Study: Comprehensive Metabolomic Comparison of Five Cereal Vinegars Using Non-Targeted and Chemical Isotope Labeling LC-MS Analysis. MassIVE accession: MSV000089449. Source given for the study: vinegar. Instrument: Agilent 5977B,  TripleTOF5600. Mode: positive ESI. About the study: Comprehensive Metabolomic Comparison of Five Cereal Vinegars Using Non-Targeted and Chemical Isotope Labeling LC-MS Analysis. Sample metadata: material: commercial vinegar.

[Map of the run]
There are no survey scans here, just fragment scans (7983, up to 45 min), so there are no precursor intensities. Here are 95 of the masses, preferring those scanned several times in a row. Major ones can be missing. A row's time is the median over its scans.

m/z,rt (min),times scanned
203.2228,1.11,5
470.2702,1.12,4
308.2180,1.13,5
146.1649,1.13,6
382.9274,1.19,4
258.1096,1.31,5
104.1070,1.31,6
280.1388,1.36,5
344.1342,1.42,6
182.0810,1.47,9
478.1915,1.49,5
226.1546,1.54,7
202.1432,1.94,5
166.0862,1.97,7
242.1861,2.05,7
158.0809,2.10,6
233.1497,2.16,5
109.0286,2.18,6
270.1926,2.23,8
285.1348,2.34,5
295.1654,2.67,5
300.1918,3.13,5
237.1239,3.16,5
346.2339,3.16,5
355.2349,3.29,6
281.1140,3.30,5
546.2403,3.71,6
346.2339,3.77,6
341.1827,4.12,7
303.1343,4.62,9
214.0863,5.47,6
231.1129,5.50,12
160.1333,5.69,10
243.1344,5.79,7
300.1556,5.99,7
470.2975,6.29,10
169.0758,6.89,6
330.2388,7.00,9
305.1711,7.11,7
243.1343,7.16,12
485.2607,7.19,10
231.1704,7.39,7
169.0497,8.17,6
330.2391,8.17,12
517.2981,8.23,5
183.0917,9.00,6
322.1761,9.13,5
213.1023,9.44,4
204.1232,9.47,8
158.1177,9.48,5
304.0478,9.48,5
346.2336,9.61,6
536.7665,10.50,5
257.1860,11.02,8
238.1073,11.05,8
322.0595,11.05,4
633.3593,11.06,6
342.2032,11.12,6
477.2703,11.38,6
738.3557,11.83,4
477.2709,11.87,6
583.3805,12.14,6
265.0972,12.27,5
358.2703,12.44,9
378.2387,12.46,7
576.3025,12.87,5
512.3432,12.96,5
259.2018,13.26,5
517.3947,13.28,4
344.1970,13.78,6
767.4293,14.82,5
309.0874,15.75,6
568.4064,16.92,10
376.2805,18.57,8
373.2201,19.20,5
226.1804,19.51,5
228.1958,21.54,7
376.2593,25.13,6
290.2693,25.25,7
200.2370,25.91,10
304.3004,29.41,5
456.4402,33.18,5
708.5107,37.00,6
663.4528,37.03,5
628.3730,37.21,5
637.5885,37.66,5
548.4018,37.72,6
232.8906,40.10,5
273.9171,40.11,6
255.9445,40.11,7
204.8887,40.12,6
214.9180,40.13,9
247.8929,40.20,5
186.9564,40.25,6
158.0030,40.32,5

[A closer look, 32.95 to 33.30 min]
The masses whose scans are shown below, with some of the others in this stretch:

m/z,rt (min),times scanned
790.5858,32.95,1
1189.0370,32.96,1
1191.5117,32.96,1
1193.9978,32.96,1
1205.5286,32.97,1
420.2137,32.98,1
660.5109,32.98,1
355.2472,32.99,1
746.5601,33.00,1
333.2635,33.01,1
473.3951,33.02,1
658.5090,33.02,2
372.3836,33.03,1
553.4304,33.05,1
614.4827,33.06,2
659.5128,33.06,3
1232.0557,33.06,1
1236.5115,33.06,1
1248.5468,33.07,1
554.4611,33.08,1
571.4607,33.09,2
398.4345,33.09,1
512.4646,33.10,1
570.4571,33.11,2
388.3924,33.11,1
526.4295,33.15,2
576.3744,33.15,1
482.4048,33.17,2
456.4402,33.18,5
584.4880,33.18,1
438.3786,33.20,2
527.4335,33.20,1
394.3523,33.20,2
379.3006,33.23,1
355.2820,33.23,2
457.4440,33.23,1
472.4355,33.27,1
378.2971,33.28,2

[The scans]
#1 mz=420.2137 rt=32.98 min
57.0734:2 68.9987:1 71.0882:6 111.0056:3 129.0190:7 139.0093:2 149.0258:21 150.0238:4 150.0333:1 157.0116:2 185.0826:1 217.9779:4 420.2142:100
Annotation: Tentatively Diethylamino hydroxybenzoyl hexyl benzoate, CCCCCCOC(=O)c1ccccc1C(=O)c1ccc(N(CC)CC)cc1O (C24H31NO4, [M+Na]+). (p = 0.67).
Assigned peaks: 420.2142: C24H31NNaO4+ precursor; 129.0190: C5H5O4+; 111.0056: C3H4NaO3+
Candidates for C24H31NO4 [M+Na]+, with the chance of each: Diethylamino hydroxybenzoyl hexyl benzoate, CCCCCCOC(=O)c1ccccc1C(=O)c1ccc(N(CC)CC)cc1O, p=0.67; other, p=0.33

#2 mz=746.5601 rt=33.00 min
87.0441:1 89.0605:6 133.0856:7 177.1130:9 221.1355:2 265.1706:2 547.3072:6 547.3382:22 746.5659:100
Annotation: Best ion formula, uncertain: C37H80NO13+. This scan alone may not settle the call.

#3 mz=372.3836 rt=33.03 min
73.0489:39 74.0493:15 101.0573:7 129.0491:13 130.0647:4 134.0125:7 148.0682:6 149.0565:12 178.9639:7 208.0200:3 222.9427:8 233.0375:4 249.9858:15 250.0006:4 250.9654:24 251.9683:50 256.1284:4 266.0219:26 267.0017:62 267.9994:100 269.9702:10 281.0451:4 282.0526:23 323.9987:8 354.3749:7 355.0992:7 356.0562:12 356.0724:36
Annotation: Best ion formula, uncertain: C23H50NO2+. Some main peaks are unassigned, so the spectrum may be mixed.

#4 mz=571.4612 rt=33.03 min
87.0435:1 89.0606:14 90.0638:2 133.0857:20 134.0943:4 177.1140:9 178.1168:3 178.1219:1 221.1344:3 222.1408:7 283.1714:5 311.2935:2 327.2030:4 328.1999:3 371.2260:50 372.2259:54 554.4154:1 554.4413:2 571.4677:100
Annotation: Composition C29H64NO9+; not identified further. What was isolated is the M+1 isotope of that ion. (p = 0.91)

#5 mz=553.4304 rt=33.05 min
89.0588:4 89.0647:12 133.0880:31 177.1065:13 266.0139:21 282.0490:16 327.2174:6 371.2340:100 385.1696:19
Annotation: Composition C29H61O9+; not identified further. This ion alone may not settle the call.

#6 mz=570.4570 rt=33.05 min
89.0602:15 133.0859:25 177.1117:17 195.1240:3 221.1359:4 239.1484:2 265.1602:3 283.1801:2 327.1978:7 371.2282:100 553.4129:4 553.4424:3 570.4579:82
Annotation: Ion C29H64NO9+, likely [M+NH4]+ of C29H60O9; structure open. (p = 0.94).
Assigned peaks: 570.4579: C29H64NO9+ precursor; 371.2282: C16H35O9+; 177.1117: C8H17O4+; 133.0859: C6H13O3+; 89.0602: C4H9O2+
Candidates for C29H60O9 [M+NH4]+, with the chance of each: CCCCCCCCCCCC(C)OCCOCCOCCOCCOCCOCCOCCOCCO, p=0.23; CCCCCCCCCCCCCOCCOCCOCCOCCOCCOCCOCCOCCO, p=0.06; CCCCCCC(CCCCCC)OCCOCCOCCOCCOCCOCCOCCOCCO (in silico), p=0.03; other, p=0.68

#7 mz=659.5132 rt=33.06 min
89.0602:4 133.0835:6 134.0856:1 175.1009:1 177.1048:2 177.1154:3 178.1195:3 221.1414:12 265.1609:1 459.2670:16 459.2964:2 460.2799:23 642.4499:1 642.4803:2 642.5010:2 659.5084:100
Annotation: Best ion formula, uncertain: C33H72NO11+. What was isolated is the M+1 isotope of that ion.

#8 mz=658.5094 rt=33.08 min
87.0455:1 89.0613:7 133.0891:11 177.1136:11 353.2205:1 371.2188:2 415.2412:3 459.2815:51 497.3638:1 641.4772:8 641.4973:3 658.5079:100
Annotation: Best ion formula, uncertain: C33H72NO11+. (p = 0.71).
Assigned peaks: 658.5079: C33H72NO11+ precursor; 459.2815: C20H43O11+; 177.1136: C8H17O4+

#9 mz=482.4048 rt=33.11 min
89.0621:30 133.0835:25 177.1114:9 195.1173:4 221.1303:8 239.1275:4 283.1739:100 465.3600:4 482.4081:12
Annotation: Ion C25H56NO7+, likely [M+NH4]+ of C25H52O7; structure open. (p = 0.90).
Assigned peaks: 482.4081: C25H56NO7+ precursor; 283.1739: C12H27O7+
Candidates for C25H52O7 [M+NH4]+, with the chance of each: CCCCCCCCCCCCCOCCOCCOCCOCCOCCOCCO, p=0.28; CCCCCCCCCCCC(C)OCCOCCOCCOCCOCCOCCO (in silico), p=0.06; other, p=0.66

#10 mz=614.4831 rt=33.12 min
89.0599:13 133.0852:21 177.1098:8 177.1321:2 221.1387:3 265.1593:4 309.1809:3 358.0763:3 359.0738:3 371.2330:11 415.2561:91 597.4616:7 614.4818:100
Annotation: Ion C31H68NO10+, likely [M+NH4]+ of C31H64O10; structure open. (p = 0.83).
Assigned peaks: 614.4818: C31H68NO10+ precursor; 597.4616: C31H65O10+ loss of NH3; 415.2561: C18H39O10+; 265.1593: C19H21O+; 133.0852: C6H13O3+; 89.0599: C4H9O2+
Candidates for C31H64O10 [M+NH4]+, with the chance of each: CCCCCCCCCCCCCOCCOCCOCCOCCOCCOCCOCCOCCOCCO, p=0.05; CCCCCCCC(CCCCC)OCCOCCOCCOCCOCCOCCOCCOCCOCCO, p=0.05; CCCCCCCCCCCC(C)OCCOCCOCCOCCOCCOCCOCCOCCOCCO (in silico), p=0.03; other, p=0.87

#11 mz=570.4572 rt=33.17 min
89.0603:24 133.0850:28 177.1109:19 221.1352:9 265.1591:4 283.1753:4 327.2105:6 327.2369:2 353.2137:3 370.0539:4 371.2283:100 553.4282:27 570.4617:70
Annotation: Ion C29H64NO9+, likely [M+NH4]+ of C29H60O9; structure open. (p = 0.95).
Assigned peaks: 570.4617: C29H64NO9+ precursor; 553.4282: C29H61O9+ loss of NH3; 371.2283: C16H35O9+; 283.1753: C12H27O7+; 133.0850: C6H13O3+; 89.0603: C4H9O2+
Candidates for C29H60O9 [M+NH4]+, with the chance of each: CCCCCCCCCCCC(C)OCCOCCOCCOCCOCCOCCOCCOCCO, p=0.23; CCCCCCCCCCCCCOCCOCCOCCOCCOCCOCCOCCOCCO, p=0.06; CCCCCCC(CCCCCC)OCCOCCOCCOCCOCCOCCOCCOCCO (in silico), p=0.03; other, p=0.68

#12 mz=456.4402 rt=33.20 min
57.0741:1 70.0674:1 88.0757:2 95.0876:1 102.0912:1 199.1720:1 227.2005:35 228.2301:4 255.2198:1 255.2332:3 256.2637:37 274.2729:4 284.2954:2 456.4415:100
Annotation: Best ion formula, uncertain: C28H58NO3+. (p = 0.83).
Assigned peaks: 456.4415: C28H58NO3+ precursor; 284.2954: C18H38NO+; 274.2729: C16H36NO2+; 256.2637: C16H34NO+; 255.2332: C16H31O2+; 227.2005: C14H27O2+; 88.0757: C4H10NO+

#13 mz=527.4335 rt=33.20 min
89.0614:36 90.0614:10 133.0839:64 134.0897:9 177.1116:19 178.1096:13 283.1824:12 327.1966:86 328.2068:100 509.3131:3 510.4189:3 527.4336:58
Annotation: Best ion formula, uncertain: C27H60NO8+. What was isolated is the M+1 isotope of that ion.

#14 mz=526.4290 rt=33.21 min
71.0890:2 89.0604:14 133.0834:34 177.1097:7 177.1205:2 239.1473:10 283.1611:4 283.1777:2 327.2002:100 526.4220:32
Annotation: Ion C27H60NO8+, likely [M+NH4]+ of C27H56O8; structure open. (p = 0.89).
Assigned peaks: 327.2002: C14H31O8+

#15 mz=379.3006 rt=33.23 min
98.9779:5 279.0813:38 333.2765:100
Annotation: Best ion formula, uncertain: C21H41NNaO3+. What was isolated is the M+1 isotope of that ion. (p = 0.71)

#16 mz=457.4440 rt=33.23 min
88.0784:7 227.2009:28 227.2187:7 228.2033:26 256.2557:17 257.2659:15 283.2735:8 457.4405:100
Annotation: Best ion formula, uncertain: C28H58NO3+. What was isolated is the M+1 isotope of that ion.

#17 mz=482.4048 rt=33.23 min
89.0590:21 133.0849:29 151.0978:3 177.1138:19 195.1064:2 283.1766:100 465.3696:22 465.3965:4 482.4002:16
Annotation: Ion C25H56NO7+, likely [M+NH4]+ of C25H52O7; structure open. (p = 0.90).
Assigned peaks: 283.1766: C12H27O7+
Candidates for C25H52O7 [M+NH4]+, with the chance of each: CCCCCCCCCCCCCOCCOCCOCCOCCOCCOCCO, p=0.22; CCCCCCCCCCCC(C)OCCOCCOCCOCCOCCOCCO (in silico), p=0.10; other, p=0.68

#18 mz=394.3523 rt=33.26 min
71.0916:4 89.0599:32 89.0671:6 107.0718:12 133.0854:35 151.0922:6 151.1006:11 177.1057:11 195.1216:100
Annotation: Best ion formula, uncertain: C21H48NO5+. This spectrum alone may not be enough to confirm it.

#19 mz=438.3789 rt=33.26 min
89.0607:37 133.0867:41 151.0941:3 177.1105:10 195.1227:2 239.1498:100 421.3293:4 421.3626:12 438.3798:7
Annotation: Ion C23H52NO6+, likely [M+NH4]+ of C23H48O6; structure open. (p = 0.93).
Assigned peaks: 438.3798: C23H52NO6+ precursor; 239.1498: C10H23O6+
Candidates for C23H48O6 [M+NH4]+, with the chance of each: 2-[2-[2-[2-(2-tridecoxyethoxy)ethoxy]ethoxy]ethoxy]ethanol, CCCCCCCCCCCCCOCCOCCOCCOCCOCCO, p=0.20; CCCCCCCCCCCC(C)OCCOCCOCCOCCOCCO (in silico), p=0.08; CC(C)CC(C)CCCC(C)CCOCCOCCOCCOCCOCCO, p=0.03; other, p=0.69

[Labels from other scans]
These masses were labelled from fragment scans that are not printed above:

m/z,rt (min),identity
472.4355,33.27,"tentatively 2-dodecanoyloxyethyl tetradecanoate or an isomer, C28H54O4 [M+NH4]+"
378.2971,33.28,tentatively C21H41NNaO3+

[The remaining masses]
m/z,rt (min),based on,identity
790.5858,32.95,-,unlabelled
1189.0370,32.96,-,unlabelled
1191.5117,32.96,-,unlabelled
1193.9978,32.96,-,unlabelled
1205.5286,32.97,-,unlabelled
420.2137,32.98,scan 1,"tentatively Diethylamino hydroxybenzoyl hexyl benzoate, C24H31NO4 [M+Na]+"
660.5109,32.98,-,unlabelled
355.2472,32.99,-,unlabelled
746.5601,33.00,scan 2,tentatively C37H80NO13+
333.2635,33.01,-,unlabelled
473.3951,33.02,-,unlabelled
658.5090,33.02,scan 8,"tentatively C33H72NO11+, in a PEG-type series, so probably a contaminant"
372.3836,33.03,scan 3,tentatively C23H50NO2+ (the spectrum may be mixed)
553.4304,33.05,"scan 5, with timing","probably [M+H]+ of the molecule that gives 570.4571 (C29H60O9), in a PEG-type series, so probably a contaminant"
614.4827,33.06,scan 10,"probably C31H64O10 [M+NH4]+, in a PEG-type series, so probably a contaminant"
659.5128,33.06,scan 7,perhaps an isotope peak of C33H72NO11+
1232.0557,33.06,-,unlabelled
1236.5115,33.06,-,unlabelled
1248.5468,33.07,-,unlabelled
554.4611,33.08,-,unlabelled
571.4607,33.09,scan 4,perhaps an isotope peak of C29H64NO9+
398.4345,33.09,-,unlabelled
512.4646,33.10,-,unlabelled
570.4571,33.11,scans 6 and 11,"probably C29H60O9 [M+NH4]+, in a PEG-type series, so probably a contaminant"
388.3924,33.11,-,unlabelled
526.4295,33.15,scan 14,"probably C27H56O8 [M+NH4]+, in a PEG-type series, so probably a contaminant"
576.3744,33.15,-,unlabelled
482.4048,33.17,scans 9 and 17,"probably C25H52O7 [M+NH4]+, in a PEG-type series, so probably a contaminant"
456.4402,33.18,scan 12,tentatively C28H58NO3+
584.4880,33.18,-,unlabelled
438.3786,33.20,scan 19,"probably C23H48O6 [M+NH4]+, in a PEG-type series, so probably a contaminant"
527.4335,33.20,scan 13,perhaps an isotope peak of C27H60NO8+
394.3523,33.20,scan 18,"tentatively C21H48NO5+, in a PEG-type series, so probably a contaminant"
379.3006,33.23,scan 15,perhaps an isotope peak of C21H41NNaO3+
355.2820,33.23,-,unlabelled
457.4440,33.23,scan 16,perhaps an isotope peak of C28H58NO3+

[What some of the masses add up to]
- At 33.11 min, 2 masses probably come from one molecule, C29H60O9, in a PEG-type series, so probably a contaminant: 570.4571 [M+NH4]+ and 553.4304 [M+H]+.